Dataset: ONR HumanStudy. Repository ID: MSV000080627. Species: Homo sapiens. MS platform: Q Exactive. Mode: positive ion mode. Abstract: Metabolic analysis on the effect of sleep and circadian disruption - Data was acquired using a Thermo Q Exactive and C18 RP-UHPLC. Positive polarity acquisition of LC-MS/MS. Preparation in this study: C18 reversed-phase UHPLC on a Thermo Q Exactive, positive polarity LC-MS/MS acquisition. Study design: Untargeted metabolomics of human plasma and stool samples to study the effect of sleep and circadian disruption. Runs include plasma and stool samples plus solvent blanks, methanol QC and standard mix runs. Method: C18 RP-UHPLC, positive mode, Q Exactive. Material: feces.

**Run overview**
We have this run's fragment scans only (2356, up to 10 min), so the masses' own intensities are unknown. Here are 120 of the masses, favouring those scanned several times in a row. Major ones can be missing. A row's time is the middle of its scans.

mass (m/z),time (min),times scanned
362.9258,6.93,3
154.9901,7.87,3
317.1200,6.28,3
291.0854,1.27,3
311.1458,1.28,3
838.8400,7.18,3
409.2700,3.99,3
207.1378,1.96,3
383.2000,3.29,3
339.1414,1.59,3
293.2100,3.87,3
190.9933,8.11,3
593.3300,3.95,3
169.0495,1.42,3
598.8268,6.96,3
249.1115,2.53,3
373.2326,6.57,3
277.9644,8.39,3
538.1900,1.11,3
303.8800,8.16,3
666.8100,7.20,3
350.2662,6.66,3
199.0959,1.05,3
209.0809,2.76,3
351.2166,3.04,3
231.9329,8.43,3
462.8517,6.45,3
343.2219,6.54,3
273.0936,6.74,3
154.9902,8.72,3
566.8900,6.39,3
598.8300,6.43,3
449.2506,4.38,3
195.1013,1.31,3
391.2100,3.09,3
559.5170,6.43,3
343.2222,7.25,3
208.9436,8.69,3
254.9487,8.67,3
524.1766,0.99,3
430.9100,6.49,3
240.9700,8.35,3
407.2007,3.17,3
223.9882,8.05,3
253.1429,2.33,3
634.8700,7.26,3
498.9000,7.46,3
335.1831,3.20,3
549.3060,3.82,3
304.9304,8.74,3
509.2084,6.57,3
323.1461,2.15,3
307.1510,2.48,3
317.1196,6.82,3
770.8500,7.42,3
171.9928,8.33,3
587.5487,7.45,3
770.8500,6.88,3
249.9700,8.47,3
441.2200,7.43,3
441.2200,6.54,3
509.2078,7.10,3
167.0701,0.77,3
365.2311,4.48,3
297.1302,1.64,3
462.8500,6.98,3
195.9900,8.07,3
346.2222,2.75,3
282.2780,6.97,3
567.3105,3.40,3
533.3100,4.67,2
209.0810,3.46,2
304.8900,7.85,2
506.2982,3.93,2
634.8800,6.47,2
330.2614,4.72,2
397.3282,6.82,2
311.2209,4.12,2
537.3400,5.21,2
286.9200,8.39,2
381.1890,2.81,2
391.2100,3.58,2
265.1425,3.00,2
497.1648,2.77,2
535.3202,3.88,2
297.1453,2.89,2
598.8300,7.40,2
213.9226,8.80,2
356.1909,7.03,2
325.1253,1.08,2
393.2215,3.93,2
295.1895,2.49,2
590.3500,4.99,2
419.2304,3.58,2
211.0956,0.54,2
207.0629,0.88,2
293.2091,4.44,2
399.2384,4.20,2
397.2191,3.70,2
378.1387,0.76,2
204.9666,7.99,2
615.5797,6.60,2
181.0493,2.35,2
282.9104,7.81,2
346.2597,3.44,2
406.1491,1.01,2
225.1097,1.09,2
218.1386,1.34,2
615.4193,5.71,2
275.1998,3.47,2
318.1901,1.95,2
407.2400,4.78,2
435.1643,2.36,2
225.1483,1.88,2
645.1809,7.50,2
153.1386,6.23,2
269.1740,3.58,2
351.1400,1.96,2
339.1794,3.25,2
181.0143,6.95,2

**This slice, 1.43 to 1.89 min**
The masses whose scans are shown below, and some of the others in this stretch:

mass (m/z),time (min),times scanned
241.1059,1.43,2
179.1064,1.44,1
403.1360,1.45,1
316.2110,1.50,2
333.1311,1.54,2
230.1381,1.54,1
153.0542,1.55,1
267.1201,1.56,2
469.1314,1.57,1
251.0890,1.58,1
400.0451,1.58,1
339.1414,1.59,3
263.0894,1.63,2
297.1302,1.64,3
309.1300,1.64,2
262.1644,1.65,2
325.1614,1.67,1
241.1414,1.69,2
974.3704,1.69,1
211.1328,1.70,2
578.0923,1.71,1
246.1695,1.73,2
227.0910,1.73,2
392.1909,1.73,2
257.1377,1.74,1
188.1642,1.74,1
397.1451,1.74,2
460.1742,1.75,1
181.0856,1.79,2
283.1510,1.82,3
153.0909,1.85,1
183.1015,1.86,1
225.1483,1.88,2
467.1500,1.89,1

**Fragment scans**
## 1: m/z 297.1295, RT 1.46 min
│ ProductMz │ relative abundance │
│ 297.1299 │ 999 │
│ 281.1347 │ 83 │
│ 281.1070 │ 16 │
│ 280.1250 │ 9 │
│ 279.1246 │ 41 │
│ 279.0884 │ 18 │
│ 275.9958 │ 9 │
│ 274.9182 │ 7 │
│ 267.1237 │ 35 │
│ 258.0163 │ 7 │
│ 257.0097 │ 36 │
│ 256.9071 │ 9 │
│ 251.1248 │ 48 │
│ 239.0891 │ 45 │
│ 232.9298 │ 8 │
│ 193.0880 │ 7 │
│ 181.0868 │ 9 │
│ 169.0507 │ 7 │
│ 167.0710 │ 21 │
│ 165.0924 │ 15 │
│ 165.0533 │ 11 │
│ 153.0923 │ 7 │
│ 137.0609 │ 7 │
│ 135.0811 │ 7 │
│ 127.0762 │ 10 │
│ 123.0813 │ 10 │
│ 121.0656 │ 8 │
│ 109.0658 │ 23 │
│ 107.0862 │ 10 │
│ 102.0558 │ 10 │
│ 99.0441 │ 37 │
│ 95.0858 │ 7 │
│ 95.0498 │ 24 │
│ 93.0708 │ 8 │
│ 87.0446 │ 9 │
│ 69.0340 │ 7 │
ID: Probably not a sample metabolite as such: calcium adduct ion, CaC13H25N2OS+.

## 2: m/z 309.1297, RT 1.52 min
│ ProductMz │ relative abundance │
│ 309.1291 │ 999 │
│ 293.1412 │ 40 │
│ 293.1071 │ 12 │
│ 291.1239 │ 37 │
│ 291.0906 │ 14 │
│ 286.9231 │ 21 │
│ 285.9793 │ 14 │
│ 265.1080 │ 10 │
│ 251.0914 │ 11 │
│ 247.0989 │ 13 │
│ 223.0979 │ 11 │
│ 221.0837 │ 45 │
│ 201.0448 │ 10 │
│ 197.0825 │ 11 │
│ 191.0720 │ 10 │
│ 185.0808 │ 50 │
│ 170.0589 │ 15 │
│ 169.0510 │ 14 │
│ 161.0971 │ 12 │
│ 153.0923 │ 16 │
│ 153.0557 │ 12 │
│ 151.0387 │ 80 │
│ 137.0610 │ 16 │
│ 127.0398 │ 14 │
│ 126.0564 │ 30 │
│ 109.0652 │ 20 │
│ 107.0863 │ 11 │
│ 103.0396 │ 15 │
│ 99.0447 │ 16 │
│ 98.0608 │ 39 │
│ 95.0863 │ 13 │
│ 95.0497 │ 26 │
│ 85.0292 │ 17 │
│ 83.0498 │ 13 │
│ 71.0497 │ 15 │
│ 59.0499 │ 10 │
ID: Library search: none. No confident formula. Fragments with one fitting formula: 107.0863 C8H11+, 98.0608 C5H8NO+, 95.0863 C7H11+, 85.0292 C4H5O2+, 59.0499 C3H7O+.

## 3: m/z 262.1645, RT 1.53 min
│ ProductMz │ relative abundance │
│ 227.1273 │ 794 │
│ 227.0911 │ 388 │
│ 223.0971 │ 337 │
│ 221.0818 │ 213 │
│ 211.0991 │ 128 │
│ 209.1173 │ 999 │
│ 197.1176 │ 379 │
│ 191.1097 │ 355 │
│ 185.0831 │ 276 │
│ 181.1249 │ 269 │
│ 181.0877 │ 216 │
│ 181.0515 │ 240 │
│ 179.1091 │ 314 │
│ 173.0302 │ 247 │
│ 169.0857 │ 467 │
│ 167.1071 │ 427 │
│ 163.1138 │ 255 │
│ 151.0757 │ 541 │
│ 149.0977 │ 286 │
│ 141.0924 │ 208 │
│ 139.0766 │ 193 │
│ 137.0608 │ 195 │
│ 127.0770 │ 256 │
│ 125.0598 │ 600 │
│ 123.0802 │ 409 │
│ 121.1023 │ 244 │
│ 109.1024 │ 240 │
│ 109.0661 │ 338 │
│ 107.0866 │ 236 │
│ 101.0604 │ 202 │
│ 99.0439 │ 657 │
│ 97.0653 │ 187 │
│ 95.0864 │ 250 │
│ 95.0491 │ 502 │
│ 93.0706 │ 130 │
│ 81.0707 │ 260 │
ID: Ion formula probably C12H24NO5+.
Assigned peaks:
227.1273 C12H19O4+
209.1173 C12H17O3+
197.1176 C11H17O3+
169.0857 C9H13O3+
167.1071 C10H15O2+
151.0757 C9H11O2+
139.0766 C8H11O2+
137.0608 C8H9O2+
125.0598 C7H9O2+
109.1024 C8H13+
109.0661 C7H9O+
107.0866 C8H11+
101.0604 C5H9O2+
99.0439 C5H7O2+
97.0653 C6H9O+
95.0864 C7H11+
95.0491 C6H7O+
93.0706 C7H9+
81.0707 C6H9+

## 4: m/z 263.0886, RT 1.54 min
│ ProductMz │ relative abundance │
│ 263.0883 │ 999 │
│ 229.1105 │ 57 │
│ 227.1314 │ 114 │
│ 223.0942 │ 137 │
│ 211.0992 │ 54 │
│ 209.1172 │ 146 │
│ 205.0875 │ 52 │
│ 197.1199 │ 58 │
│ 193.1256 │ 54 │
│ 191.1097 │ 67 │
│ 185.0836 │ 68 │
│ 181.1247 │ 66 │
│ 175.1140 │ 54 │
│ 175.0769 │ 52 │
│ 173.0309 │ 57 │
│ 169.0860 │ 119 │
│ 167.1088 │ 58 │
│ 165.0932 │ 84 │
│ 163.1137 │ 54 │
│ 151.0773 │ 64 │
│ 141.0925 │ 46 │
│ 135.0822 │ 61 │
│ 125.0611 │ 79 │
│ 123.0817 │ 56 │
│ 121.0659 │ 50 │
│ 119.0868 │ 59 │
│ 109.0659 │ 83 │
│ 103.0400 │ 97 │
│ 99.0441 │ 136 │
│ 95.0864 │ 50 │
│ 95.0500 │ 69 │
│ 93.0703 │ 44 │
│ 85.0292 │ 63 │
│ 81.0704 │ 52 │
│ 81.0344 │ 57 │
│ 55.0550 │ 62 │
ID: Ion formula probably C12H16NaO5+.
Assigned peaks:
263.0883 C12H16NaO5+ (precursor)
205.0875 C12H13O3+
169.0860 C9H13O3+
121.0659 C8H9O+
119.0868 C9H11+
109.0659 C7H9O+
103.0400 C4H7O3+
99.0441 C5H7O2+
95.0864 C7H11+
95.0500 C6H7O+
93.0703 C7H9+
85.0292 C4H5O2+
81.0704 C6H9+
81.0344 C5H5O+
55.0550 C4H7+

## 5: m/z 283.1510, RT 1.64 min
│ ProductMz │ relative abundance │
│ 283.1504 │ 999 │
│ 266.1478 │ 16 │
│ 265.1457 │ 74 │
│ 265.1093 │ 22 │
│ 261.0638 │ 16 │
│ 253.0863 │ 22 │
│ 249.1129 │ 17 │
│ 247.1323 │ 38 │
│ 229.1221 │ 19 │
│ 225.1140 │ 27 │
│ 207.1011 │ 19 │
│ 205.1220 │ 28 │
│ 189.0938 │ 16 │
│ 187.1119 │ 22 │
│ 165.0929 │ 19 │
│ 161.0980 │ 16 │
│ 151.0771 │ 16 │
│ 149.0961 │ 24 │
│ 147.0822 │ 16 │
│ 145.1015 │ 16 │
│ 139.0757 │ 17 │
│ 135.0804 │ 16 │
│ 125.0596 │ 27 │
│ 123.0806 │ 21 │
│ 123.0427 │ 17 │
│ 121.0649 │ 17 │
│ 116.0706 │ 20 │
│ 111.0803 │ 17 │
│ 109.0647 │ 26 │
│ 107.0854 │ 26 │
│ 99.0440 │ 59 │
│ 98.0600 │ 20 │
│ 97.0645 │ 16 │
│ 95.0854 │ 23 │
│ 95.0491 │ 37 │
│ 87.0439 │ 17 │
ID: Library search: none. No confident formula. Fragments with one fitting formula: 145.1015 C11H13+, 116.0706 C5H10NO2+, 107.0854 C8H11+, 95.0854 C7H11+, 87.0439 C4H7O2+.

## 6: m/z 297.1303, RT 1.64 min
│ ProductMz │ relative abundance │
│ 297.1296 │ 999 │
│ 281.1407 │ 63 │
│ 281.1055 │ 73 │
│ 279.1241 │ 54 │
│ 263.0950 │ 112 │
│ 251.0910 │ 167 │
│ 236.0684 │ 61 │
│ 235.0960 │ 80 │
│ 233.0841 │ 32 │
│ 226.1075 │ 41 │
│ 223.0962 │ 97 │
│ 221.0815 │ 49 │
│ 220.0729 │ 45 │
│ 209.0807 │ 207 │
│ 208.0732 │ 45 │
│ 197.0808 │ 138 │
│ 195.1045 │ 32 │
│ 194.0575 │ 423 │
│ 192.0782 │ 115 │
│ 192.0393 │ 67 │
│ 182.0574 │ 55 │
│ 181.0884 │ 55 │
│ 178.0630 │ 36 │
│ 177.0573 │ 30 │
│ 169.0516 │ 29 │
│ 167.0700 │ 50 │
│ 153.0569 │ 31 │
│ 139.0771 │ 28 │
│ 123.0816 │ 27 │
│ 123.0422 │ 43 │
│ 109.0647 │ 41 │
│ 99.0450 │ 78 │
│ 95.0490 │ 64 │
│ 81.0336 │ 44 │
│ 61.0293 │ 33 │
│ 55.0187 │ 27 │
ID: Ion formula probably C13H22NaO6+. Another ion of the same compound would help confirm this.

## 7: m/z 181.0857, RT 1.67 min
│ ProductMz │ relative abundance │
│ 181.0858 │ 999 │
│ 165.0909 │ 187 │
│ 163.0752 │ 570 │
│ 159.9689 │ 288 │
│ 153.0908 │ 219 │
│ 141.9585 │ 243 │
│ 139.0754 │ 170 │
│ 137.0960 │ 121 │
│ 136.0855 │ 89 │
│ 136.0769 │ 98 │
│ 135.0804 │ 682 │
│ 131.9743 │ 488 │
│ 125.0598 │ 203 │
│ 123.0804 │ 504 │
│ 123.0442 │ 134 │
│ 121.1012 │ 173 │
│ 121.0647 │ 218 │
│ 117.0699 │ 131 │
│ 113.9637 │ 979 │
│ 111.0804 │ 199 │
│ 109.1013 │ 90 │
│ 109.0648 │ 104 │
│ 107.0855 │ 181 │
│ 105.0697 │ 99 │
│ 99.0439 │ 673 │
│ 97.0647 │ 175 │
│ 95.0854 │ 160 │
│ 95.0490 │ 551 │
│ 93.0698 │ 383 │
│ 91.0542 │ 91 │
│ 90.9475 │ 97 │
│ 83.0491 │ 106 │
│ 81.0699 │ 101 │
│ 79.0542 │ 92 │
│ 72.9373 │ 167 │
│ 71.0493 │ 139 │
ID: Ion formula C10H13O3+; adduct and structure open.
Assigned peaks:
181.0858 C10H13O3+ (precursor)
163.0752 C10H11O2+
139.0754 C8H11O2+
137.0960 C9H13O+
125.0598 C7H9O2+
123.0442 C7H7O2+
121.0647 C8H9O+
117.0699 C9H9+
111.0804 C7H11O+
109.1013 C8H13+
109.0648 C7H9O+
107.0855 C8H11+
105.0697 C8H9+
99.0439 C5H7O2+
97.0647 C6H9O+
95.0854 C7H11+
95.0490 C6H7O+
93.0698 C7H9+
91.0542 C7H7+
83.0491 C5H7O+
81.0699 C6H9+
79.0542 C6H7+
71.0493 C4H7O+

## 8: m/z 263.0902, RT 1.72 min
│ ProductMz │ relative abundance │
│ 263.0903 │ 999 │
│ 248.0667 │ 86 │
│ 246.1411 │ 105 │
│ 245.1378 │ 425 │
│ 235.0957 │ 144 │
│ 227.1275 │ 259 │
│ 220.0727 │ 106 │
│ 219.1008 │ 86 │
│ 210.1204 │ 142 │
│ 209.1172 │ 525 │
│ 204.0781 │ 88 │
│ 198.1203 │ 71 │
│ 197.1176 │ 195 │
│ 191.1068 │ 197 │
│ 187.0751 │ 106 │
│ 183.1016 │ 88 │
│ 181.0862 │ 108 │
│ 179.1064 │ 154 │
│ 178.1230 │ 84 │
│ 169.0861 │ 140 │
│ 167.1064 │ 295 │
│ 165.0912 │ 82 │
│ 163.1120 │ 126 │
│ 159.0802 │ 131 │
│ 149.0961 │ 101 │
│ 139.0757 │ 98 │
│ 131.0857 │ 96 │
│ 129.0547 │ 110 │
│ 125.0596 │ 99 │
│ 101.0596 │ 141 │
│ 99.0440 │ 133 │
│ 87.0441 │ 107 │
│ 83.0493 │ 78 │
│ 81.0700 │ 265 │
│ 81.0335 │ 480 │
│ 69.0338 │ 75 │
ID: Ion formula probably C12H16NaO5+. This scan alone may not settle the call.
Assigned peaks:
263.0903 C12H16NaO5+ (precursor)
235.0957 C11H16NaO4+
219.1008 C11H16NaO3+
187.0751 C12H11O2+
183.1016 C10H15O3+
181.0862 C10H13O3+
179.1064 C11H15O2+
169.0861 C9H13O3+
167.1064 C10H15O2+
165.0912 C10H13O2+
159.0802 C11H11O+
139.0757 C8H11O2+
131.0857 C10H11+
129.0547 C6H9O3+
125.0596 C7H9O2+
101.0596 C5H9O2+
99.0440 C5H7O2+
87.0441 C4H7O2+
83.0493 C5H7O+
81.0700 C6H9+
81.0335 C5H5O+
69.0338 C4H5O+

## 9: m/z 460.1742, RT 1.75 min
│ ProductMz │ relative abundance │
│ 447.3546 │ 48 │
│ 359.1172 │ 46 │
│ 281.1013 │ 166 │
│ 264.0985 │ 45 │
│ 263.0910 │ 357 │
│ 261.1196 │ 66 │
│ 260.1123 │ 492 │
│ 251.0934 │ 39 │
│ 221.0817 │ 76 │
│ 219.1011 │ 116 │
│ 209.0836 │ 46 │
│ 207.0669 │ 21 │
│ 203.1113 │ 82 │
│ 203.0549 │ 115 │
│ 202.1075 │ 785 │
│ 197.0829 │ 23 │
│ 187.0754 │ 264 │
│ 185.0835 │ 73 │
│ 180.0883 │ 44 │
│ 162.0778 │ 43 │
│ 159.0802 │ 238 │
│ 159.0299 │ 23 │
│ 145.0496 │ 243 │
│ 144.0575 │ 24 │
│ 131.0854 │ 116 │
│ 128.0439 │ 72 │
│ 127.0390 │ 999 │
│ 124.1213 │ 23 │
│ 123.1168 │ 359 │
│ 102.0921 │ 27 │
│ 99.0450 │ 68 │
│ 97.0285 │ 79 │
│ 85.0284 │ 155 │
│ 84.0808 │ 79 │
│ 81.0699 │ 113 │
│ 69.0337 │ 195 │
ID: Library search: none. Ranked ion formulas (unconfirmed): C27H26NO6+, score 0.20. Fragments with one fitting formula: 131.0854 C10H11+, 123.1168 C9H15+, 99.0450 C5H7O2+, 85.0284 C4H5O2+, 84.0808 C5H10N+, 81.0699 C6H9+.

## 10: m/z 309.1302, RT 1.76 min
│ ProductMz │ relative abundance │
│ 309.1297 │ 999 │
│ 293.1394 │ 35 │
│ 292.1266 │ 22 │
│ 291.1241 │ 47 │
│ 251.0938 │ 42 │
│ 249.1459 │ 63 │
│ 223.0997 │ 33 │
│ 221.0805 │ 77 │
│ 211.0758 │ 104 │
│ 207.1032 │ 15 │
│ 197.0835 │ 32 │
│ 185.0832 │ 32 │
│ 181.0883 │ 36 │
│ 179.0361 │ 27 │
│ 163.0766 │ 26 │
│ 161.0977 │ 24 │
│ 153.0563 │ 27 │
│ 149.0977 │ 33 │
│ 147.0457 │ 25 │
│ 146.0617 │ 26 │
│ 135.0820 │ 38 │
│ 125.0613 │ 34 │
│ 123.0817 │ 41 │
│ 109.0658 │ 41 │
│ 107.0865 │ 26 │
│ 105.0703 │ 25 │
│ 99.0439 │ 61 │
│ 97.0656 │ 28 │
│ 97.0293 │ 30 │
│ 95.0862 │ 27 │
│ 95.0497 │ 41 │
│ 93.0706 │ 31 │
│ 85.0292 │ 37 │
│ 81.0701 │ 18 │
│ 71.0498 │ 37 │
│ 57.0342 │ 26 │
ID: Ion formula C14H22NaO6+; adduct and structure open. Another ion of the same compound would help confirm this.
Assigned peaks:
309.1297 C14H22NaO6+ (precursor)
221.0805 C12H13O4+
207.1032 C12H15O3+
163.0766 C10H11O2+
109.0658 C7H9O+
107.0865 C8H11+
105.0703 C8H9+
99.0439 C5H7O2+
97.0656 C6H9O+
97.0293 C5H5O2+
95.0862 C7H11+
95.0497 C6H7O+
93.0706 C7H9+
85.0292 C4H5O2+
81.0701 C6H9+
71.0498 C4H7O+
57.0342 C3H5O+

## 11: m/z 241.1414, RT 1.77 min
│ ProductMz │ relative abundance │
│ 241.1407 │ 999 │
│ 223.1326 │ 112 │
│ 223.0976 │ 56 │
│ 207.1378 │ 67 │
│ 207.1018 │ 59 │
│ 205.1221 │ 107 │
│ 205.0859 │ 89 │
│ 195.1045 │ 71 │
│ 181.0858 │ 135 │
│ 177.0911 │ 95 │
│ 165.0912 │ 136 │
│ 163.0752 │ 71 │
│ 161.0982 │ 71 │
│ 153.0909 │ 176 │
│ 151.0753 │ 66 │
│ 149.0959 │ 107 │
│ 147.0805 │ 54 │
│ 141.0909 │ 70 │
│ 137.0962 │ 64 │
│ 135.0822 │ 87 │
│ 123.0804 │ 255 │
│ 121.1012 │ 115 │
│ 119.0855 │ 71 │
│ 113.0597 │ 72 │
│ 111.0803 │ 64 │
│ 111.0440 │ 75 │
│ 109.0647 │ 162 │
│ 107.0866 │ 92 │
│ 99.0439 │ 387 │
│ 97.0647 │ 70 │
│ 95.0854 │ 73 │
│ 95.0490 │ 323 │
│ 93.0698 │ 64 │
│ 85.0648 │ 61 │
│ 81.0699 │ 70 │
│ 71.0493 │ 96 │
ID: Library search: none. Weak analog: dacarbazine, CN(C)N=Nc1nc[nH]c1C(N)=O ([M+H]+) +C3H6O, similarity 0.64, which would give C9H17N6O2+. Ranked ion formulas (unconfirmed): C13H21O4+, score 0.71. Top candidate: [M+H]+ of C13H20O4. Assuming C13H21O4+: fragments: 223.1326 C13H19O3+, 207.1018 C12H15O3+, 205.1221 C13H17O2+, 181.0858 C10H13O3+, 177.0911 C11H13O2+, 165.0912 C10H13O2+, 163.0752 C10H11O2+, 151.0753 C9H11O2+, 147.0805 C10H11O+, 141.0909 C8H13O2+, 137.0962 C9H13O+, 119.0855 C9H11+, 113.0597 C6H9O2+, 111.0803 C7H11O+, 111.0440 C6H7O2+, 109.0647 C7H9O+, 107.0866 C8H11+, 99.0439 C5H7O2+, 97.0647 C6H9O+, 95.0854 C7H11+, 95.0490 C6H7O+, 93.0698 C7H9+, 85.0648 C5H9O+, 81.0699 C6H9+, 71.0493 C4H7O+.

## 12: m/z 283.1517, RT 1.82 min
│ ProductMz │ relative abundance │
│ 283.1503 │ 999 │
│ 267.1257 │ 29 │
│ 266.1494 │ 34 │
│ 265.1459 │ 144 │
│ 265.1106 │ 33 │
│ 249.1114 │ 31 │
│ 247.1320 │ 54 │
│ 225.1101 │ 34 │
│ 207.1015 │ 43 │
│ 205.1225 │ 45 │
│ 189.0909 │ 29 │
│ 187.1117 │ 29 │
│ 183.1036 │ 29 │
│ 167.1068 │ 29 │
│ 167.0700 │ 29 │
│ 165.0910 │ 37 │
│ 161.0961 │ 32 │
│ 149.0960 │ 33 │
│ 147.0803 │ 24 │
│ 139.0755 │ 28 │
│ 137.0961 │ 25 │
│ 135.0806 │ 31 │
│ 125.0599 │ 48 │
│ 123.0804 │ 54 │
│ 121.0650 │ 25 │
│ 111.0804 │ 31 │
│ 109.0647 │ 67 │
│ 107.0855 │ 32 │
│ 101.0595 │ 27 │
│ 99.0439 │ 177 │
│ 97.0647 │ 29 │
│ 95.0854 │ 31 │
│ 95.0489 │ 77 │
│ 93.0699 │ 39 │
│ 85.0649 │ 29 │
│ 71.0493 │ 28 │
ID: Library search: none. No confident formula. Mass differences fit 2 H2O to 247.1320. Fragments with one fitting formula: 107.0855 C8H11+, 95.0854 C7H11+, 93.0699 C7H9+.

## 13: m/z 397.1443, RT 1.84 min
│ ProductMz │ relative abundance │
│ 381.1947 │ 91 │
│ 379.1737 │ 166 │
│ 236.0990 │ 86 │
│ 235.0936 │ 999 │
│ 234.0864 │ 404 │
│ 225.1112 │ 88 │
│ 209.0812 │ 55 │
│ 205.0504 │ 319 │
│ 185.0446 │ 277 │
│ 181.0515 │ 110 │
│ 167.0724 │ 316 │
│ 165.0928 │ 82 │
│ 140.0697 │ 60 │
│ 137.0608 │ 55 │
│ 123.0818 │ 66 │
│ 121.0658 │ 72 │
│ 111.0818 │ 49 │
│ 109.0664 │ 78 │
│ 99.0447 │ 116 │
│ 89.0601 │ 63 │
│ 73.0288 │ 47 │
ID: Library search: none. No confident formula. Mass differences fit C6H10O5 to 235.0936. Fragments with one fitting formula: 121.0658 C8H9O+, 89.0601 C4H9O2+.

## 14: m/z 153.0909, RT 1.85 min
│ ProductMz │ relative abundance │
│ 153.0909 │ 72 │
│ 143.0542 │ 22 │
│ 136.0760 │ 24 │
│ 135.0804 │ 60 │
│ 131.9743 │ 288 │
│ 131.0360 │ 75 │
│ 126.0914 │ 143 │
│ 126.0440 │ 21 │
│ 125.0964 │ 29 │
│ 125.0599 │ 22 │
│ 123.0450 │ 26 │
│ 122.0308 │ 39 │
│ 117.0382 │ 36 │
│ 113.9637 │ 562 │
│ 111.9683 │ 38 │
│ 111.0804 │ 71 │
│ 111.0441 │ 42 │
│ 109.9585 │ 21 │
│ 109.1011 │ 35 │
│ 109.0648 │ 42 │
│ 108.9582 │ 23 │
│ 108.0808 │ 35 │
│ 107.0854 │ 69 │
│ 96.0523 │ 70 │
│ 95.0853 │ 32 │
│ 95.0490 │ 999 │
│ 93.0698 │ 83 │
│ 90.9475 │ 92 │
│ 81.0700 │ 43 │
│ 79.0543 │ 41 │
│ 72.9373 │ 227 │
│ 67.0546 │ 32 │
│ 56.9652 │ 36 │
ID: C9H13O2+; most likely C9H12O2 as [M+H]+. No structure assigned. Much of the strong signal is not assigned to this ion.

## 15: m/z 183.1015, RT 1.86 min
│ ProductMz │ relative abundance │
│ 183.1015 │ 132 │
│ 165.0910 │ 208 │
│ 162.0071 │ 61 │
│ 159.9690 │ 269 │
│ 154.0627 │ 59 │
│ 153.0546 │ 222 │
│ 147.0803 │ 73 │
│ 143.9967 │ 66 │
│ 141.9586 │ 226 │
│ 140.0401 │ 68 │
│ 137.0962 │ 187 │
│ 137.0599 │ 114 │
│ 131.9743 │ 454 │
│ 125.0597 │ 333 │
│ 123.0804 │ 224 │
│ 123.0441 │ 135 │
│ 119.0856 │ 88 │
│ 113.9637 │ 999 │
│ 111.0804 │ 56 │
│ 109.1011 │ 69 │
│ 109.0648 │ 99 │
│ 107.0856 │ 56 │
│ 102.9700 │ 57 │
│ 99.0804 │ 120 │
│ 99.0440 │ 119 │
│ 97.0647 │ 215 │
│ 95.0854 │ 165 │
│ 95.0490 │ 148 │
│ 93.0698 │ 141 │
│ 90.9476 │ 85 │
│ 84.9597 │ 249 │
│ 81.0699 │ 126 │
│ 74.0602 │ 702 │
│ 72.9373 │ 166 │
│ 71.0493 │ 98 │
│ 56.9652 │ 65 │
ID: C10H15O3+; most likely C10H14O3 as [M+H]+. No structure assigned. Much of the strong signal is not assigned to this ion.

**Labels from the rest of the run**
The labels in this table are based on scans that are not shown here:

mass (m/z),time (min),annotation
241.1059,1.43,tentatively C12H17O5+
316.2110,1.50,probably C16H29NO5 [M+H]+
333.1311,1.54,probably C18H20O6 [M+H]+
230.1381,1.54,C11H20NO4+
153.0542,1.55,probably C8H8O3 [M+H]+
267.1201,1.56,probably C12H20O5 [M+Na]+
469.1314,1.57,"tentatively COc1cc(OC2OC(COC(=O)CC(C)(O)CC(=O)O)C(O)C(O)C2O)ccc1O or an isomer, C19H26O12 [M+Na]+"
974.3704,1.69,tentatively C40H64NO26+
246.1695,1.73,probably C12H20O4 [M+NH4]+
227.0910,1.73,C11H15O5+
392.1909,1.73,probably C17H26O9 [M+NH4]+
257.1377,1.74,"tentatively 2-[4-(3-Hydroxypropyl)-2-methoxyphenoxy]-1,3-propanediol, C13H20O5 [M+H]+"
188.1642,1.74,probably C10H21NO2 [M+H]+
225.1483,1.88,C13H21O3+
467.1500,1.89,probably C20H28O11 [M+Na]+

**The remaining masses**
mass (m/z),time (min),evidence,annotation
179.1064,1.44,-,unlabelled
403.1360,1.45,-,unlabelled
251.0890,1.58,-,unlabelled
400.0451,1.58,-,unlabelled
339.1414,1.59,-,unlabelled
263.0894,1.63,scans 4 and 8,tentatively C12H16NaO5+
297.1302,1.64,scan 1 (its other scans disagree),probably a calcium adduct ion
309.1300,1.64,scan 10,probably C14H22NaO6+
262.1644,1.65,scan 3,tentatively C12H24NO5+
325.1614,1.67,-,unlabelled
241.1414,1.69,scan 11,unlabelled
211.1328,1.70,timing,probably [M+H-H2O]+ of the molecule that gives 246.1695 (C12H20O4)
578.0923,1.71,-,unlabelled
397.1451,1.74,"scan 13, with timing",probably [M+Na]+ of the molecule that gives 392.1909 (C17H26O9)
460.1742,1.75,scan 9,unlabelled
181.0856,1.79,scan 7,C10H13O3+
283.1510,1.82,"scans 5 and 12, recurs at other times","unlabelled (perhaps background, or a peak's tail)"
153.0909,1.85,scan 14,probably C9H12O2 [M+H]+ (the spectrum may be mixed)
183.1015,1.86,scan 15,probably C10H14O3 [M+H]+ (the spectrum may be mixed)

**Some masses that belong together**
- At 1.73 min, 2 masses probably come from one molecule, C12H20O4: 246.1695 [M+NH4]+ and 211.1328 [M+H-H2O]+.
- At 1.73 min, 2 masses probably come from one molecule, C17H26O9: 392.1909 [M+NH4]+ and 397.1451 [M+Na]+.